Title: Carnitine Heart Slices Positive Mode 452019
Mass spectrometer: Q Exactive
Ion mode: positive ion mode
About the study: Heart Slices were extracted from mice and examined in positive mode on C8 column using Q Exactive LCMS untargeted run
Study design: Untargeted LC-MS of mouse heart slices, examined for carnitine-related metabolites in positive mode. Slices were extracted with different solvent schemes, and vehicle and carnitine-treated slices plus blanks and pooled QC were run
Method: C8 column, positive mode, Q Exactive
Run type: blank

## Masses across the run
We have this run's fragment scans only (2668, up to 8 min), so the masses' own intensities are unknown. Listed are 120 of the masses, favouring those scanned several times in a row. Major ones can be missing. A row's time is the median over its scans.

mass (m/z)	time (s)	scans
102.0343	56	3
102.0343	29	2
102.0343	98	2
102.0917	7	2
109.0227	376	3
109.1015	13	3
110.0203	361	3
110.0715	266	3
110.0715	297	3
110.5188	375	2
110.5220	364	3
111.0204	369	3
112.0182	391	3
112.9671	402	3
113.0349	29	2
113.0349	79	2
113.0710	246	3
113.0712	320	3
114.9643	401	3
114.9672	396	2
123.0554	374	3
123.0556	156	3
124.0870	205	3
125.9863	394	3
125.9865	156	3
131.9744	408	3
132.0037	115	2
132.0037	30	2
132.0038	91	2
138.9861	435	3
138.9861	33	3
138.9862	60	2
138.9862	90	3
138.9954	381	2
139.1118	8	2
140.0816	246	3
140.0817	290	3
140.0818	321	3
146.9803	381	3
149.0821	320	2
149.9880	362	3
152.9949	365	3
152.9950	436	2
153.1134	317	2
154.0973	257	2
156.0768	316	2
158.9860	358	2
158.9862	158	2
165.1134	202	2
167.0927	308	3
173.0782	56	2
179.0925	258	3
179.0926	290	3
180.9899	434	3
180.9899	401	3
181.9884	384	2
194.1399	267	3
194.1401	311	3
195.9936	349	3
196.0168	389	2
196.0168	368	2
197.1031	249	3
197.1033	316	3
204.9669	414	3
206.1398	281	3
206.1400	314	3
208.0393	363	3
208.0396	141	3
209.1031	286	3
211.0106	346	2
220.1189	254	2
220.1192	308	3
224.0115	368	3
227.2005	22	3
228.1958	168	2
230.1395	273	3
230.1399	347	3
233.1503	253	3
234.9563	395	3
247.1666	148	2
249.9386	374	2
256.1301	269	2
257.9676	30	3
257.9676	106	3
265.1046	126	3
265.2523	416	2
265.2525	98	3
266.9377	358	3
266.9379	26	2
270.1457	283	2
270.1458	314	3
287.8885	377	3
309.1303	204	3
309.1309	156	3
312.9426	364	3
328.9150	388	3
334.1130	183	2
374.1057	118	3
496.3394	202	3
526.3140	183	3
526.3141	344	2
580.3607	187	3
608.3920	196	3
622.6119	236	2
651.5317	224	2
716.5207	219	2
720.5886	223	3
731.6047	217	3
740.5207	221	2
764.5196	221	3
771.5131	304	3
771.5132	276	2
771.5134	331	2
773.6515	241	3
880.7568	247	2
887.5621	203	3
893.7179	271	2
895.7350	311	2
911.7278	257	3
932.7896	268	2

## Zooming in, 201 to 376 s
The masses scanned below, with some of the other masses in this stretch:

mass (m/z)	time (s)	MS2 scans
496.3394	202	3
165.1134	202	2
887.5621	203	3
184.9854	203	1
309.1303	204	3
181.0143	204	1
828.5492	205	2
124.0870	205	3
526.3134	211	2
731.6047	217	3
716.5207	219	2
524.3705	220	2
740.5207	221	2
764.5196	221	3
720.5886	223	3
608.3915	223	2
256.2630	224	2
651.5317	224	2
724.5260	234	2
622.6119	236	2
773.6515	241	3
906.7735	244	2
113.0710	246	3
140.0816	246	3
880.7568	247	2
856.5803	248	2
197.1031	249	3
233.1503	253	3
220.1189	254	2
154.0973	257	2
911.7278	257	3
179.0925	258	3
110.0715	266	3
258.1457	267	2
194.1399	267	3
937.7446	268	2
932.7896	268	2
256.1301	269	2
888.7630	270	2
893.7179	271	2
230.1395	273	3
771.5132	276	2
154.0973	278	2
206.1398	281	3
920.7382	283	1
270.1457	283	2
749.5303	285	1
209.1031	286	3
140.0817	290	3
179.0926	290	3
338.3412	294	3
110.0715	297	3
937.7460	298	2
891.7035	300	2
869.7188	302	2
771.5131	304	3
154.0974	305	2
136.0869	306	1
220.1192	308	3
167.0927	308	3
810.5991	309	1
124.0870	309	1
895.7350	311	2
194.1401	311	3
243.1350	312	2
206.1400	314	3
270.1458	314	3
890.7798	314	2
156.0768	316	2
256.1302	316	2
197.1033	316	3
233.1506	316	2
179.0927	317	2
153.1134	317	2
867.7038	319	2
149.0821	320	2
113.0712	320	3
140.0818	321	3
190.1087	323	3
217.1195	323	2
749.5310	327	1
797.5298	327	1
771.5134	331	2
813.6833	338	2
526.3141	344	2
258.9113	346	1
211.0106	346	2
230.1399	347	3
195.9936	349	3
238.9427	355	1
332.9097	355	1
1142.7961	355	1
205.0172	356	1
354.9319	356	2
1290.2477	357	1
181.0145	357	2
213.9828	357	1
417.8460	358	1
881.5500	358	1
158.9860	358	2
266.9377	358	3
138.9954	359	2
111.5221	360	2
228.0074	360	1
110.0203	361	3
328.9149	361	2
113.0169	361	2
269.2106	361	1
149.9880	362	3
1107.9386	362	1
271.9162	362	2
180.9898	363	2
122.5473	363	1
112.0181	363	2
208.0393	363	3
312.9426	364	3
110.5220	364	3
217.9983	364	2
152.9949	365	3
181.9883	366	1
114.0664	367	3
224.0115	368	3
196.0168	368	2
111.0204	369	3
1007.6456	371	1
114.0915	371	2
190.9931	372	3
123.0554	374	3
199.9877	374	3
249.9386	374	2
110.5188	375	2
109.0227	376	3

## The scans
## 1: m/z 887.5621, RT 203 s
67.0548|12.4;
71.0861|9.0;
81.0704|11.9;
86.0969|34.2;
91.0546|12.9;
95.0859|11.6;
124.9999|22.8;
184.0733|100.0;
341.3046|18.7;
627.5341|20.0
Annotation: Small ions: 95.0859 C7H11+, 91.0546 C7H7+, 86.0969 C5H12N+, 81.0704 C6H9+, 71.0861 C5H11+, 67.0548 C5H7+. No confident formula. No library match.

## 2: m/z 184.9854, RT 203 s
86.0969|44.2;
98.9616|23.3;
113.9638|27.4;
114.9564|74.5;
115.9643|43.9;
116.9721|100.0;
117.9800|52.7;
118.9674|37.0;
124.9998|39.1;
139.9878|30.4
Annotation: Likely inorganic or metal-containing ion.

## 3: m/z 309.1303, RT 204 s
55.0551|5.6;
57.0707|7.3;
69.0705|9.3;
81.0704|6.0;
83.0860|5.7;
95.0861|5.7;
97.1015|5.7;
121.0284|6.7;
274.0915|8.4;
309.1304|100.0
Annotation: [M+Na]+ of C14H22O6; best candidate, uncertain: C=C(C)C(=O)OCCOCCOCCOC(=O)C(=C)C. This ion alone may not settle the call.
Peaks:
  309.1304 C14H22NaO6+ (precursor)
  121.0284 C7H5O2+
  97.1015 C7H13+
  95.0861 C7H11+
  83.0860 C6H11+
  81.0704 C6H9+
  69.0705 C5H9+
  57.0707 C4H9+
  55.0551 C4H7+

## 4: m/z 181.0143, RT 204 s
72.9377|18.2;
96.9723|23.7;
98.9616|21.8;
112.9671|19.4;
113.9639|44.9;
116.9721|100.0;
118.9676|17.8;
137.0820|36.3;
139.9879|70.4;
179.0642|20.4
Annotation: Likely inorganic or metal-containing ion. A better scan would help confirm this.

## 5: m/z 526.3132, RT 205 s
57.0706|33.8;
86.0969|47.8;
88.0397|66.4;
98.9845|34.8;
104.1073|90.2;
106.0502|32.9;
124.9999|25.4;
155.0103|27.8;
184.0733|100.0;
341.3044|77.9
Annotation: Tentatively the lipid LPS 18:0 (C24H48NO9P, [M+H]+). A better scan would help confirm this.
Peaks:
  341.3044 C21H41O3+ loss of C3H8NO6P
  184.0733 C5H15NO4P+
  155.0103 C3H8O5P+
  124.9999 C2H6O4P+
  106.0502 C3H8NO3+
  104.1073 C5H14NO+
  98.9845 H4O4P+
  88.0397 C3H6NO2+
  86.0969 C5H12N+
  57.0706 C4H9+

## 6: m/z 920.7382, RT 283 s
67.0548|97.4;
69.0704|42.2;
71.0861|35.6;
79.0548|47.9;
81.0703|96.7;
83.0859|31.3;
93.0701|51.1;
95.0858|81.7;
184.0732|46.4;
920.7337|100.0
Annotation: Small ions: 95.0858 C7H11+, 93.0701 C7H9+, 83.0859 C6H11+, 81.0703 C6H9+, 79.0548 C6H7+, 71.0861 C5H11+, 69.0704 C5H9+, 67.0548 C5H7+. No confident formula. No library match.

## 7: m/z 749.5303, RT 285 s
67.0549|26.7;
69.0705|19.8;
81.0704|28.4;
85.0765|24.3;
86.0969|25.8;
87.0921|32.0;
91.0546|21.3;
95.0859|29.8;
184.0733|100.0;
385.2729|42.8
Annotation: Small ions: 95.0859 C7H11+, 91.0546 C7H7+, 87.0921 C4H11N2+, 86.0969 C5H12N+, 85.0765 C4H9N2+, 81.0704 C6H9+, 69.0705 C5H9+, 67.0549 C5H7+. Commonly read as 91.0546 (benzyl or tropylium), though other structures fit. No confident formula. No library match.

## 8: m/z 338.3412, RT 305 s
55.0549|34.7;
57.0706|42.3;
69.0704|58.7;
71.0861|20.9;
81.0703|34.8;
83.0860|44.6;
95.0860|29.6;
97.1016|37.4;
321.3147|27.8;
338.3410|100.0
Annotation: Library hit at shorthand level: FA 22:1 amide | C22H43NO | [M+H]+. Double-bond position and branching are not determined.
Peaks:
  338.3410 C22H44NO+ (precursor)
  321.3147 C22H41O+ loss of NH3
  97.1016 C7H13+
  95.0860 C7H11+
  83.0860 C6H11+
  81.0703 C6H9+
  71.0861 C5H11+
  69.0704 C5H9+
  57.0706 C4H9+
  55.0549 C4H7+

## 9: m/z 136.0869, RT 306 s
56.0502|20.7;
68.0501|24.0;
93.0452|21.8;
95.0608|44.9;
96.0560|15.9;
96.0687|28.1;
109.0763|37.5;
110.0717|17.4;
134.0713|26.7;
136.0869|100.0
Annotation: Ion formula C7H10N3+; adduct and structure open.
Peaks:
  136.0869 C7H10N3+ (precursor)
  110.0717 C5H8N3+ loss of C2H2
  109.0763 C6H9N2+ loss of HCN
  96.0560 C4H6N3+ loss of C3H4
  95.0608 C5H7N2+ loss of C2H3N
  93.0452 C5H5N2+ loss of C2H5N
  68.0501 C4H6N+ loss of C3H4N2
  56.0502 C3H6N+ loss of C4H4N2

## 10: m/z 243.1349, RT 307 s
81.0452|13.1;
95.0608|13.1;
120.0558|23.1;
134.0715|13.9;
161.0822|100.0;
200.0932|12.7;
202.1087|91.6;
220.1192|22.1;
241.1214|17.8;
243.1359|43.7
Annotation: Ion formula C12H15N6+; adduct and structure open. This ion alone may not settle the call.
Peaks:
  243.1359 C12H15N6+ (precursor)
  202.1087 C10H12N5+ loss of C2H3N
  200.0932 C10H10N5+ loss of C2H5N
  161.0822 C8H9N4+ loss of C4H6N2
  134.0715 C7H8N3+ loss of C5H7N3
  120.0558 C6H6N3+ loss of C6H9N3
  95.0608 C5H7N2+ loss of C7H8N4
  81.0452 C4H5N2+ loss of C8H10N4

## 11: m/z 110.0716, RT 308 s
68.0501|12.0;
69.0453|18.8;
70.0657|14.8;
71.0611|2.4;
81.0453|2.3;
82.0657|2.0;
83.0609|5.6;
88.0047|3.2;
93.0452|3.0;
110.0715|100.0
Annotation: Ion formula C5H8N3+; adduct and structure open.
Peaks:
  110.0715 C5H8N3+ (precursor)
  93.0452 C5H5N2+ loss of NH3
  83.0609 C4H7N2+ loss of HCN
  81.0453 C4H5N2+ loss of CH3N
  71.0611 C3H7N2+ loss of C2HN
  70.0657 C4H8N+ loss of CN2
  69.0453 C3H5N2+ loss of C2H3N
  68.0501 C4H6N+ loss of CH2N2

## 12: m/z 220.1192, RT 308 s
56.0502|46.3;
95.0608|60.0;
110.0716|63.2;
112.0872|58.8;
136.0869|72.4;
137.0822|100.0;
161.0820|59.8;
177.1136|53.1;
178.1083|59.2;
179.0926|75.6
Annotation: Tentative composition C10H14N5O+.
Peaks:
  179.0926 C8H11N4O+ loss of C2H3N
  178.1083 C8H12N5+ loss of C2H2O
  161.0820 C8H9N4+ loss of C2H5NO
  137.0822 C6H9N4+ loss of C4H5NO
  136.0869 C7H10N3+ loss of C3H4N2O
  112.0872 C5H10N3+ loss of C5H4N2O
  110.0716 C5H8N3+ loss of C5H6N2O
  95.0608 C5H7N2+ loss of C5H7N3O
  56.0502 C3H6N+ loss of C7H8N4O

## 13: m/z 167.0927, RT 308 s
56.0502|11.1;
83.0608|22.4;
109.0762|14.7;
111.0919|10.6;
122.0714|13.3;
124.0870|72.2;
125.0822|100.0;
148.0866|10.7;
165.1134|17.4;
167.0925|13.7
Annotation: Ion C7H11N4O+, likely [M+H]+ of C7H10N4O; structure open. Class: Organonitrogen compounds.
Peaks:
  167.0925 C7H11N4O+ (precursor)
  125.0822 C5H9N4+ loss of C2H2O
  124.0870 C6H10N3+ loss of HNCO
  122.0714 C6H8N3+ loss of CH3NO
  111.0919 C6H11N2+ loss of CN2O
  109.0762 C6H9N2+ loss of CH2N2O
  83.0608 C4H7N2+ loss of C3H4N2O
  56.0502 C3H6N+ loss of C4H5N3O
Structure candidates for C7H10N4O [M+H]+, most likely first:
  CC(=O)Nc1nc(C)nc(C)n1 (in silico) 0.06
  CC(=O)Nc1nnc(C)c(C)n1 (in silico) 0.05
  N-[6-(methylamino)pyrimidin-4-yl]acetamide, CNc1cc(NC(C)=O)ncn1 0.04
  other 0.85

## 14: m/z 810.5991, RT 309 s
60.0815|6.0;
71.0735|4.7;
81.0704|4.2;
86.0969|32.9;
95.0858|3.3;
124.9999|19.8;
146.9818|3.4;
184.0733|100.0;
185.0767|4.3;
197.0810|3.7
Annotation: Ion C46H85NO8P+, likely [M+H]+ of C46H84NO8P; structure open. Class: Glycerophospholipids.
Peaks:
  184.0733 C5H15NO4P+
  124.9999 C2H6O4P+
  86.0969 C5H12N+
  81.0704 C6H9+
  60.0815 C3H10N+

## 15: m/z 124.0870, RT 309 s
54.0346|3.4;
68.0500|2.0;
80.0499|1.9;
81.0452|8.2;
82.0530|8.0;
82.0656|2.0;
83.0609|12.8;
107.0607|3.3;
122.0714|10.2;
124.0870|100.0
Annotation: Ion formula C6H10N3+; adduct and structure open.
Peaks:
  124.0870 C6H10N3+ (precursor)
  107.0607 C6H7N2+ loss of NH3
  83.0609 C4H7N2+ loss of C2H3N
  82.0656 C5H8N+ loss of CH2N2
  81.0452 C4H5N2+ loss of C2H5N
  80.0499 C5H6N+ loss of CH4N2
  68.0500 C4H6N+ loss of C2H4N2
  54.0346 C3H4N+ loss of C3H6N2

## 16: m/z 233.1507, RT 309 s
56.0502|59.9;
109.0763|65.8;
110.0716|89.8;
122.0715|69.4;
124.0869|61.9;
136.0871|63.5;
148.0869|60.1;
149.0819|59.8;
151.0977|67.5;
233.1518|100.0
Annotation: Ion formula C11H17N6+; adduct and structure open. This ion alone may not settle the call.
Peaks:
  233.1518 C11H17N6+ (precursor)
  151.0977 C7H11N4+ loss of C4H6N2
  149.0819 C7H9N4+ loss of C4H8N2
  148.0869 C8H10N3+ loss of C3H7N3
  136.0871 C7H10N3+ loss of C4H7N3
  124.0869 C6H10N3+ loss of C5H7N3
  122.0715 C6H8N3+ loss of C5H9N3
  110.0716 C5H8N3+ loss of C6H9N3
  109.0763 C6H9N2+ loss of C5H8N4
  56.0502 C3H6N+ loss of C8H11N5

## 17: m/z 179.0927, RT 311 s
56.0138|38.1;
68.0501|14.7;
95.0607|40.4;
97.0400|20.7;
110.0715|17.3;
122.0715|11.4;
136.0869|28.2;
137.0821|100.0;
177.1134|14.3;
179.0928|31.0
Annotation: Ion formula C8H11N4O+; adduct and structure open.
Peaks:
  179.0928 C8H11N4O+ (precursor)
  137.0821 C6H9N4+ loss of C2H2O
  136.0869 C7H10N3+ loss of HNCO
  122.0715 C6H8N3+ loss of C2H3NO
  110.0715 C5H8N3+ loss of C3H3NO
  97.0400 C4H5N2O+ loss of C4H6N2
  95.0607 C5H7N2+ loss of C3H4N2O
  68.0501 C4H6N+ loss of C4H5N3O
  56.0138 C2H2NO+ loss of C6H9N3

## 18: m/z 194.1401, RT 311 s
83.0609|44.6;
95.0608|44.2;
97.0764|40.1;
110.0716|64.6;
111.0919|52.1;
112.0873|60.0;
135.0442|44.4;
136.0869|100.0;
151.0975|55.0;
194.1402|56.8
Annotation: Tentative composition C9H16N5+.
Peaks:
  194.1402 C9H16N5+ (precursor)
  151.0975 C7H11N4+ loss of C2H5N
  136.0869 C7H10N3+ loss of C2H6N2
  112.0873 C5H10N3+ loss of C4H6N2
  111.0919 C6H11N2+ loss of C3H5N3
  110.0716 C5H8N3+ loss of C4H8N2
  97.0764 C5H9N2+ loss of C4H7N3
  95.0608 C5H7N2+ loss of C4H9N3
  83.0609 C4H7N2+ loss of C5H9N3

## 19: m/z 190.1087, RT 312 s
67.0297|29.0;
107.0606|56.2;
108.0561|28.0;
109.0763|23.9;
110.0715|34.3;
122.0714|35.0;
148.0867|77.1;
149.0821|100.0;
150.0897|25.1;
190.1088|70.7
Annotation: Ion formula C9H12N5+; adduct and structure open.
Peaks:
  190.1088 C9H12N5+ (precursor)
  149.0821 C7H9N4+ loss of C2H3N
  148.0867 C8H10N3+ loss of CH2N2
  122.0714 C6H8N3+ loss of C3H4N2
  110.0715 C5H8N3+ loss of C4H4N2
  109.0763 C6H9N2+ loss of C3H3N3
  108.0561 C5H6N3+ loss of C4H6N2
  107.0606 C6H7N2+ loss of C3H5N3
  67.0297 C3H3N2+ loss of C6H9N3

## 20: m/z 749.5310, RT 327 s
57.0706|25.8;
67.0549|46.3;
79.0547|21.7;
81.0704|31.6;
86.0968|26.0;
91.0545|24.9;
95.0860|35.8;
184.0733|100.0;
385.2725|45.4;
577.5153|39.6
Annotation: Small ions: 95.0860 C7H11+, 91.0545 C7H7+, 86.0968 C5H12N+, 81.0704 C6H9+, 79.0547 C6H7+, 67.0549 C5H7+, 57.0706 C4H9+. Commonly read as 91.0545 (benzyl or tropylium), though other structures fit. No confident formula. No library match.

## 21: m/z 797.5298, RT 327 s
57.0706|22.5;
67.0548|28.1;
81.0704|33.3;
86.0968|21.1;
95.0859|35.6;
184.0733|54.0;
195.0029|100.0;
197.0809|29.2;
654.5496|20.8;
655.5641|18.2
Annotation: Small ions: 95.0859 C7H11+, 86.0968 C5H12N+, 81.0704 C6H9+, 67.0548 C5H7+, 57.0706 C4H9+. No confident formula. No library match.

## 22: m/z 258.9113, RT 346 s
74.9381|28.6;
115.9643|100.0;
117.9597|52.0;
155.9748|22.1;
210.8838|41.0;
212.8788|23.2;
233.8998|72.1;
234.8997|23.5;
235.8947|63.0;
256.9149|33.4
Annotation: Likely inorganic or metal-containing ion.

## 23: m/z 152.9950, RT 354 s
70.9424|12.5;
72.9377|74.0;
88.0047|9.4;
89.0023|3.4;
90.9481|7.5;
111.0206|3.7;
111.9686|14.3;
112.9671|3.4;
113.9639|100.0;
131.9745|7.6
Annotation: Likely inorganic or metal-containing ion.

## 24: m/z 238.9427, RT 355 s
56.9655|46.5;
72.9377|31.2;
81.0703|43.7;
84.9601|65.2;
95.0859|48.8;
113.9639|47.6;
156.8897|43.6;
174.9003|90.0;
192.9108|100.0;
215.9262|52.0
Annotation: Tentative composition C8H6Cl3O2+. Some main peaks are unassigned, so the spectrum may be mixed.

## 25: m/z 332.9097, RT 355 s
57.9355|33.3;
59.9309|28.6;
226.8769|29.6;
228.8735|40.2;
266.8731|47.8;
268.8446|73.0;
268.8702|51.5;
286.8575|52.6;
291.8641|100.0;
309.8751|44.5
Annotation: Likely inorganic or metal-containing ion.

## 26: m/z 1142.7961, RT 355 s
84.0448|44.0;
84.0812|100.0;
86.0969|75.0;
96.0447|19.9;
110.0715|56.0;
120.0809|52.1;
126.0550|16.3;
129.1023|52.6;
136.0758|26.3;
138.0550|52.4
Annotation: Small ions: 120.0809 C8H10N+, 110.0715 C5H8N3+, 86.0969 C5H12N+, 84.0812 C5H10N+, 84.0448 C4H6NO+. Commonly read as 120.0809 (phenylalanine immonium), 110.0715 (histidine immonium), 84.0812 (lysine or pipecolate immonium), though other structures fit. No confident formula. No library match.

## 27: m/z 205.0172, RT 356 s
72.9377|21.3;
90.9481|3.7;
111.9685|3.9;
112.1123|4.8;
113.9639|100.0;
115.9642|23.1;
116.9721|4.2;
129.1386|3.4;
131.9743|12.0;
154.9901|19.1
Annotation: Likely inorganic or metal-containing ion.

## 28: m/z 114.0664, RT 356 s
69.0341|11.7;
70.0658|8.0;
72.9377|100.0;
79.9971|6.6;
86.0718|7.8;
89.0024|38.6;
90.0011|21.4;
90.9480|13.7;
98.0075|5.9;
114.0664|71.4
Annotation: Tentative composition C4H8N3O+. Some main peaks are unassigned, so the spectrum may be mixed.

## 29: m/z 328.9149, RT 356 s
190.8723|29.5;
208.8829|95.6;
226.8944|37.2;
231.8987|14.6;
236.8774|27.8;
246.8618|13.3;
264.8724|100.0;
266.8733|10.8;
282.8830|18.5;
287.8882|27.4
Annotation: Likely inorganic or metal-containing ion.

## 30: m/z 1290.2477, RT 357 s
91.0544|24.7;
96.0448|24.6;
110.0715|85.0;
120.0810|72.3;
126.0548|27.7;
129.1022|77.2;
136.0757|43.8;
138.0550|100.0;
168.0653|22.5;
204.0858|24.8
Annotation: Small ions: 120.0810 C8H10N+, 110.0715 C5H8N3+, 96.0448 C5H6NO+, 91.0544 C7H7+. Commonly read as 120.0810 (phenylalanine immonium), 110.0715 (histidine immonium), 91.0544 (benzyl or tropylium), though other structures fit. No confident formula. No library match.

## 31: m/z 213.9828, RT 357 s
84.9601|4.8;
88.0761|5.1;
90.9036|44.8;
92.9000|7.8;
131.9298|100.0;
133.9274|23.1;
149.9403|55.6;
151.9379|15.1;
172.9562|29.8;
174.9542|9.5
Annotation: Likely inorganic or metal-containing ion.

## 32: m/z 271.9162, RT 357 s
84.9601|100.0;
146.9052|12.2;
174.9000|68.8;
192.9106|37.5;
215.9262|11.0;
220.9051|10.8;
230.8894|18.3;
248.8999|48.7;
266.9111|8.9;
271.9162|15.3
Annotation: Likely inorganic or metal-containing ion.

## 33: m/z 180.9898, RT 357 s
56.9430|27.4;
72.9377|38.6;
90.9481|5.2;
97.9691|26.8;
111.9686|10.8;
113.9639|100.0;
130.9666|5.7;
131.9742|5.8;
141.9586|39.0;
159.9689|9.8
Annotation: Likely inorganic or metal-containing ion.

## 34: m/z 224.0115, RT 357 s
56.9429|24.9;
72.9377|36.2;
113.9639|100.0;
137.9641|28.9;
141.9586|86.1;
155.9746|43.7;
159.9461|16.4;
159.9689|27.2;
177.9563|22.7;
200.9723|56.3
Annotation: Likely inorganic or metal-containing ion.

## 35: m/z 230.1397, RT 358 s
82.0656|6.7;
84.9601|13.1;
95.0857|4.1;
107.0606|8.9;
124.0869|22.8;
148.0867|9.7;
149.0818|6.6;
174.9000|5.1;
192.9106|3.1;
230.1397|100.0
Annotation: Tentative composition C12H16N5+.
Peaks:
  230.1397 C12H16N5+ (precursor)
  149.0818 C7H9N4+ loss of C5H7N
  148.0867 C8H10N3+ loss of C4H6N2
  124.0869 C6H10N3+ loss of C6H6N2
  107.0606 C6H7N2+ loss of C6H9N3
  95.0857 C7H11+ loss of C5H5N5
  82.0656 C5H8N+ loss of C7H8N4

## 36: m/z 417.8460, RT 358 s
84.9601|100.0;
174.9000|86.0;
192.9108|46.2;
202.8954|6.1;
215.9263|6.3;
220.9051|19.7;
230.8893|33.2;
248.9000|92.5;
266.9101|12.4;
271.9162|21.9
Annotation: Likely inorganic or metal-containing ion.

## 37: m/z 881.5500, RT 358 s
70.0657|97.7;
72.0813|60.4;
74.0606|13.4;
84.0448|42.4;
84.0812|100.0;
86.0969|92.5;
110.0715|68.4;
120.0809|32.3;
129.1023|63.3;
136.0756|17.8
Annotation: Small ions: 120.0809 C8H10N+, 110.0715 C5H8N3+, 86.0969 C5H12N+, 84.0812 C5H10N+, 84.0448 C4H6NO+, 74.0606 C3H8NO+, 72.0813 C4H10N+, 70.0657 C4H8N+. Commonly read as 120.0809 (phenylalanine immonium), 110.0715 (histidine immonium), 84.0812 (lysine or pipecolate immonium), though other structures fit. No confident formula. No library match.

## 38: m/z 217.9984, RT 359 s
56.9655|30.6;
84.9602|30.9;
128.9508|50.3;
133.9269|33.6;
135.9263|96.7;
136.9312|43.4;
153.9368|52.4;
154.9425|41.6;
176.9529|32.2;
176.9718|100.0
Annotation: Likely inorganic or metal-containing ion.

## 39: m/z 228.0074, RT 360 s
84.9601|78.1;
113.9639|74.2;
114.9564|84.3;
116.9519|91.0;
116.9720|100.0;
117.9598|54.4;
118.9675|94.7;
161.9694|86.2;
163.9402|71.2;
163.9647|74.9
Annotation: Likely inorganic or metal-containing ion.

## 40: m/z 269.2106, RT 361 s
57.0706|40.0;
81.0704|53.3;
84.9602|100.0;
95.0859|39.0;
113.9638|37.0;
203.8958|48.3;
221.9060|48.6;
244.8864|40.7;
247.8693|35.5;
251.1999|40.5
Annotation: Ion formula C16H29O3+; adduct and structure open. A better scan would help confirm this. Some main peaks are unassigned, so the spectrum may be mixed.

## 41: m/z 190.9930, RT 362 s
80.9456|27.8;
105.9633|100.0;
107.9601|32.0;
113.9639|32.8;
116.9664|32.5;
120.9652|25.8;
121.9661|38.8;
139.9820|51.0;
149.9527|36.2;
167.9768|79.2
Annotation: Likely inorganic or metal-containing ion.

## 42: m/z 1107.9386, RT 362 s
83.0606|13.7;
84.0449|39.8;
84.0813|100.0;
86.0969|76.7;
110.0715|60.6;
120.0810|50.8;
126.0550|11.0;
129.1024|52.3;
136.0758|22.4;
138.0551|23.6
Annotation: Small ions: 120.0810 C8H10N+, 86.0969 C5H12N+, 84.0813 C5H10N+, 84.0449 C4H6NO+, 83.0606 C4H7N2+. Commonly read as 120.0810 (phenylalanine immonium), 86.0969 (leucine or isoleucine immonium), 84.0813 (lysine or pipecolate immonium), though other structures fit. No confident formula. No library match.

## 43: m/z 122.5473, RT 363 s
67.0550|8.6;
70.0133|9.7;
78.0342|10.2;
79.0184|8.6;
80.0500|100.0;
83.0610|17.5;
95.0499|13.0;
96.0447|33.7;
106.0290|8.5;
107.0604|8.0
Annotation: No confident formula. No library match.

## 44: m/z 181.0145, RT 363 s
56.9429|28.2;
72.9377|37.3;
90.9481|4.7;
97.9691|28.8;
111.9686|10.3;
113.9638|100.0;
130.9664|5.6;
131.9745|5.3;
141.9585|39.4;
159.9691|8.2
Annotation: Likely inorganic or metal-containing ion.

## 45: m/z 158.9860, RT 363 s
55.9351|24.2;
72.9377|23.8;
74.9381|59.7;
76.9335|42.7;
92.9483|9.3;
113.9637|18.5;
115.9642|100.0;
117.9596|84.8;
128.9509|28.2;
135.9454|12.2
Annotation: Likely inorganic or metal-containing ion.

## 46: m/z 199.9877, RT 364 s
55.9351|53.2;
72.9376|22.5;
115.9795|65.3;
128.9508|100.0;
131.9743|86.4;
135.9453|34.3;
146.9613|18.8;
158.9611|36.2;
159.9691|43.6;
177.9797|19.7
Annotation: Likely inorganic or metal-containing ion.

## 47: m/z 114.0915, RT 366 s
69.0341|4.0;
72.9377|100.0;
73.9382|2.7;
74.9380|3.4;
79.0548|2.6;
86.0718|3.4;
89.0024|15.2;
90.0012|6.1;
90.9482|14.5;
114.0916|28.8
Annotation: Tentative composition C6H12NO+. Some main peaks are unassigned, so the spectrum may be mixed.

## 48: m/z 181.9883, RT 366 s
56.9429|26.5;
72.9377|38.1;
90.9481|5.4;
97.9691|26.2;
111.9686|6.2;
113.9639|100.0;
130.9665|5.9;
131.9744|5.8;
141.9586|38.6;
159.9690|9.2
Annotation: Likely inorganic or metal-containing ion.

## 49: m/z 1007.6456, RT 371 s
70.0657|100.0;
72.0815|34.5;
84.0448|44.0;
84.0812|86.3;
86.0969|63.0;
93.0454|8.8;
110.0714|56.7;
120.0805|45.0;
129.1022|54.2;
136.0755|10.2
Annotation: Small ions: 120.0805 C8H10N+, 110.0714 C5H8N3+, 86.0969 C5H12N+, 84.0812 C5H10N+, 84.0448 C4H6NO+, 72.0815 C4H10N+, 70.0657 C4H8N+. Commonly read as 120.0805 (phenylalanine immonium), 110.0714 (histidine immonium), 86.0969 (leucine or isoleucine immonium), though other structures fit. No confident formula. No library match.

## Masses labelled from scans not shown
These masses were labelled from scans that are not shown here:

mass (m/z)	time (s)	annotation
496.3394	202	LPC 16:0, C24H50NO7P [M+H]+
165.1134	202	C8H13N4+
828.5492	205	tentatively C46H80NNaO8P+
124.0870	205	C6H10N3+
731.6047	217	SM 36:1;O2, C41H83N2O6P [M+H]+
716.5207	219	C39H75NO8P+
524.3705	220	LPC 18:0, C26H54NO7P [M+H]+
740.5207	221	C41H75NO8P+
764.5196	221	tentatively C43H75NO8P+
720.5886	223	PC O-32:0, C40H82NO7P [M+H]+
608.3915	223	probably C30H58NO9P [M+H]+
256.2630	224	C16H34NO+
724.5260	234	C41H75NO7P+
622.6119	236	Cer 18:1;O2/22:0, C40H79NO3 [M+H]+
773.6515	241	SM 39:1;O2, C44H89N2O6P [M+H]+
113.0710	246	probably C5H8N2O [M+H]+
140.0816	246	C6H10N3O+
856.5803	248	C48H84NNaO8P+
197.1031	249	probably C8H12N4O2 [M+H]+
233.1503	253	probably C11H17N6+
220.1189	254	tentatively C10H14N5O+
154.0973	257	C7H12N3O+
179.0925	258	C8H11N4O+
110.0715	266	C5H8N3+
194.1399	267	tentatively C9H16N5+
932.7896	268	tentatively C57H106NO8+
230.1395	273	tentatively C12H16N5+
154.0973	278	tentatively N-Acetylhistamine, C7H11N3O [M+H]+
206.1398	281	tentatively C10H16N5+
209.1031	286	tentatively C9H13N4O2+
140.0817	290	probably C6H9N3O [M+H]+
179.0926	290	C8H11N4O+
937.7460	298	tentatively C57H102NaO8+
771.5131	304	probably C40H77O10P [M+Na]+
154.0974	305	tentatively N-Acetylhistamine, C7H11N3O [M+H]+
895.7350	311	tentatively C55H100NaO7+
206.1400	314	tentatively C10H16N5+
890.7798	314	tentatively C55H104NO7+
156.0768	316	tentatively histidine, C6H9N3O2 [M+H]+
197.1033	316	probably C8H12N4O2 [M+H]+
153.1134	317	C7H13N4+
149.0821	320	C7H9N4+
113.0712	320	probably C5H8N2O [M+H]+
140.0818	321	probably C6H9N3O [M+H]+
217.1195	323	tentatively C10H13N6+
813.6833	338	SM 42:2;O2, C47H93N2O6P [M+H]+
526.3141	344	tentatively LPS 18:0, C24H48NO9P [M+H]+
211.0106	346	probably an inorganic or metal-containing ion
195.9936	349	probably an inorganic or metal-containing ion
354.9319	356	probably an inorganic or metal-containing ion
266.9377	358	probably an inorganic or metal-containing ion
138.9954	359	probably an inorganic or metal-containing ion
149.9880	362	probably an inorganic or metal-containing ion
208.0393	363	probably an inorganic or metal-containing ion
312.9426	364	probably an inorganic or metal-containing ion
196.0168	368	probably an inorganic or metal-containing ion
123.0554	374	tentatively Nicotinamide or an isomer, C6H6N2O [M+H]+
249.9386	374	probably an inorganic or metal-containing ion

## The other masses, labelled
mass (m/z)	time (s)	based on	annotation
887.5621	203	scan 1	unassigned
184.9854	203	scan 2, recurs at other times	probably an inorganic or metal-containing ion (perhaps background, or a peak's tail)
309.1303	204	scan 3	tentatively C=C(C)C(=O)OCCOCCOCCOC(=O)C(=C)C, C14H22O6 [M+Na]+, usually a lab contaminant
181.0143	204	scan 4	probably an inorganic or metal-containing ion
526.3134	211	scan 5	tentatively LPS 18:0, C24H48NO9P [M+H]+
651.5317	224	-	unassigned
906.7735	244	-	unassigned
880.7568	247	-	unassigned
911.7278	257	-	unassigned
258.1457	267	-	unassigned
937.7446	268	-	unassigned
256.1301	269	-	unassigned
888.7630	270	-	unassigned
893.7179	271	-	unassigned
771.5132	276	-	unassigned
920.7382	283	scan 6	unassigned
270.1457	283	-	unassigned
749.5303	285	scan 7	unassigned
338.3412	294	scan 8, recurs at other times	putatively FA 22:1 amide, C22H43NO [M+H]+, usually a lab contaminant (perhaps background, or a peak's tail)
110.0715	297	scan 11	C5H8N3+
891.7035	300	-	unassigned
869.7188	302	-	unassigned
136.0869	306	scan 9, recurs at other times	C7H10N3+ (perhaps background, or a peak's tail)
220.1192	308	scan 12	tentatively C10H14N5O+
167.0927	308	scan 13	probably C7H10N4O [M+H]+
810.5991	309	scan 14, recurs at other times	probably C46H84NO8P [M+H]+ (perhaps background, or a peak's tail)
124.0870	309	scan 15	C6H10N3+
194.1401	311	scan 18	tentatively C9H16N5+
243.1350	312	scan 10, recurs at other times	probably C12H15N6+ (perhaps background, or a peak's tail)
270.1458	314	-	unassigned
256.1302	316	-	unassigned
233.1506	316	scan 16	probably C11H17N6+
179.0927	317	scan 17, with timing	probably [M+H-H2O]+ of the molecule that gives 197.1033 (C8H12N4O2)
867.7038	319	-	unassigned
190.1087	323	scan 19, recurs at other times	C9H12N5+ (perhaps background, or a peak's tail)
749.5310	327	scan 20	unassigned
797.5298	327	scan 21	unassigned
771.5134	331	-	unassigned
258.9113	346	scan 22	probably an inorganic or metal-containing ion
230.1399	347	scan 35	tentatively C12H16N5+
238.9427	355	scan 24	tentatively C8H6Cl3O2+ (the spectrum may be mixed)
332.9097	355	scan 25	probably an inorganic or metal-containing ion
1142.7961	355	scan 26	unassigned
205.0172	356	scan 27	probably an inorganic or metal-containing ion
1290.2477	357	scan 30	unassigned
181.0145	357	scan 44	probably an inorganic or metal-containing ion
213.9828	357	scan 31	probably an inorganic or metal-containing ion
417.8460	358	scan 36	probably an inorganic or metal-containing ion
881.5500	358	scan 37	unassigned
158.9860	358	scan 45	probably an inorganic or metal-containing ion
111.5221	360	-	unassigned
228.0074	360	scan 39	probably an inorganic or metal-containing ion
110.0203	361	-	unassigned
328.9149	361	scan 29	probably an inorganic or metal-containing ion
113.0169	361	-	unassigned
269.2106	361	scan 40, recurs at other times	probably C16H29O3+ (the spectrum may be mixed) (perhaps background, or a peak's tail)
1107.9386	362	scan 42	unassigned
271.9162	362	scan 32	probably an inorganic or metal-containing ion
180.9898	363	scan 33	probably an inorganic or metal-containing ion
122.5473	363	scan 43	unassigned
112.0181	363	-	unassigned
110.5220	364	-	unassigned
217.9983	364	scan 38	probably an inorganic or metal-containing ion
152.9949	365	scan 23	probably an inorganic or metal-containing ion
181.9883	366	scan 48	probably an inorganic or metal-containing ion
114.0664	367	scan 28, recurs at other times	tentatively C4H8N3O+ (the spectrum may be mixed) (perhaps background, or a peak's tail)
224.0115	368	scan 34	probably an inorganic or metal-containing ion
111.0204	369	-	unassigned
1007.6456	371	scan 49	unassigned
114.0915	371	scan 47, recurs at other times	tentatively C6H12NO+ (the spectrum may be mixed) (perhaps background, or a peak's tail)
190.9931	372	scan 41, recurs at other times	probably an inorganic or metal-containing ion (perhaps background, or a peak's tail)
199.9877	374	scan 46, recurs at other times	probably an inorganic or metal-containing ion (perhaps background, or a peak's tail)
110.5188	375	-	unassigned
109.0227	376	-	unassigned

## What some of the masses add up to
- At 316 s, 2 masses probably come from one molecule, C8H12N4O2: 197.1033 [M+H]+ and 179.0927 [M+H-H2O]+.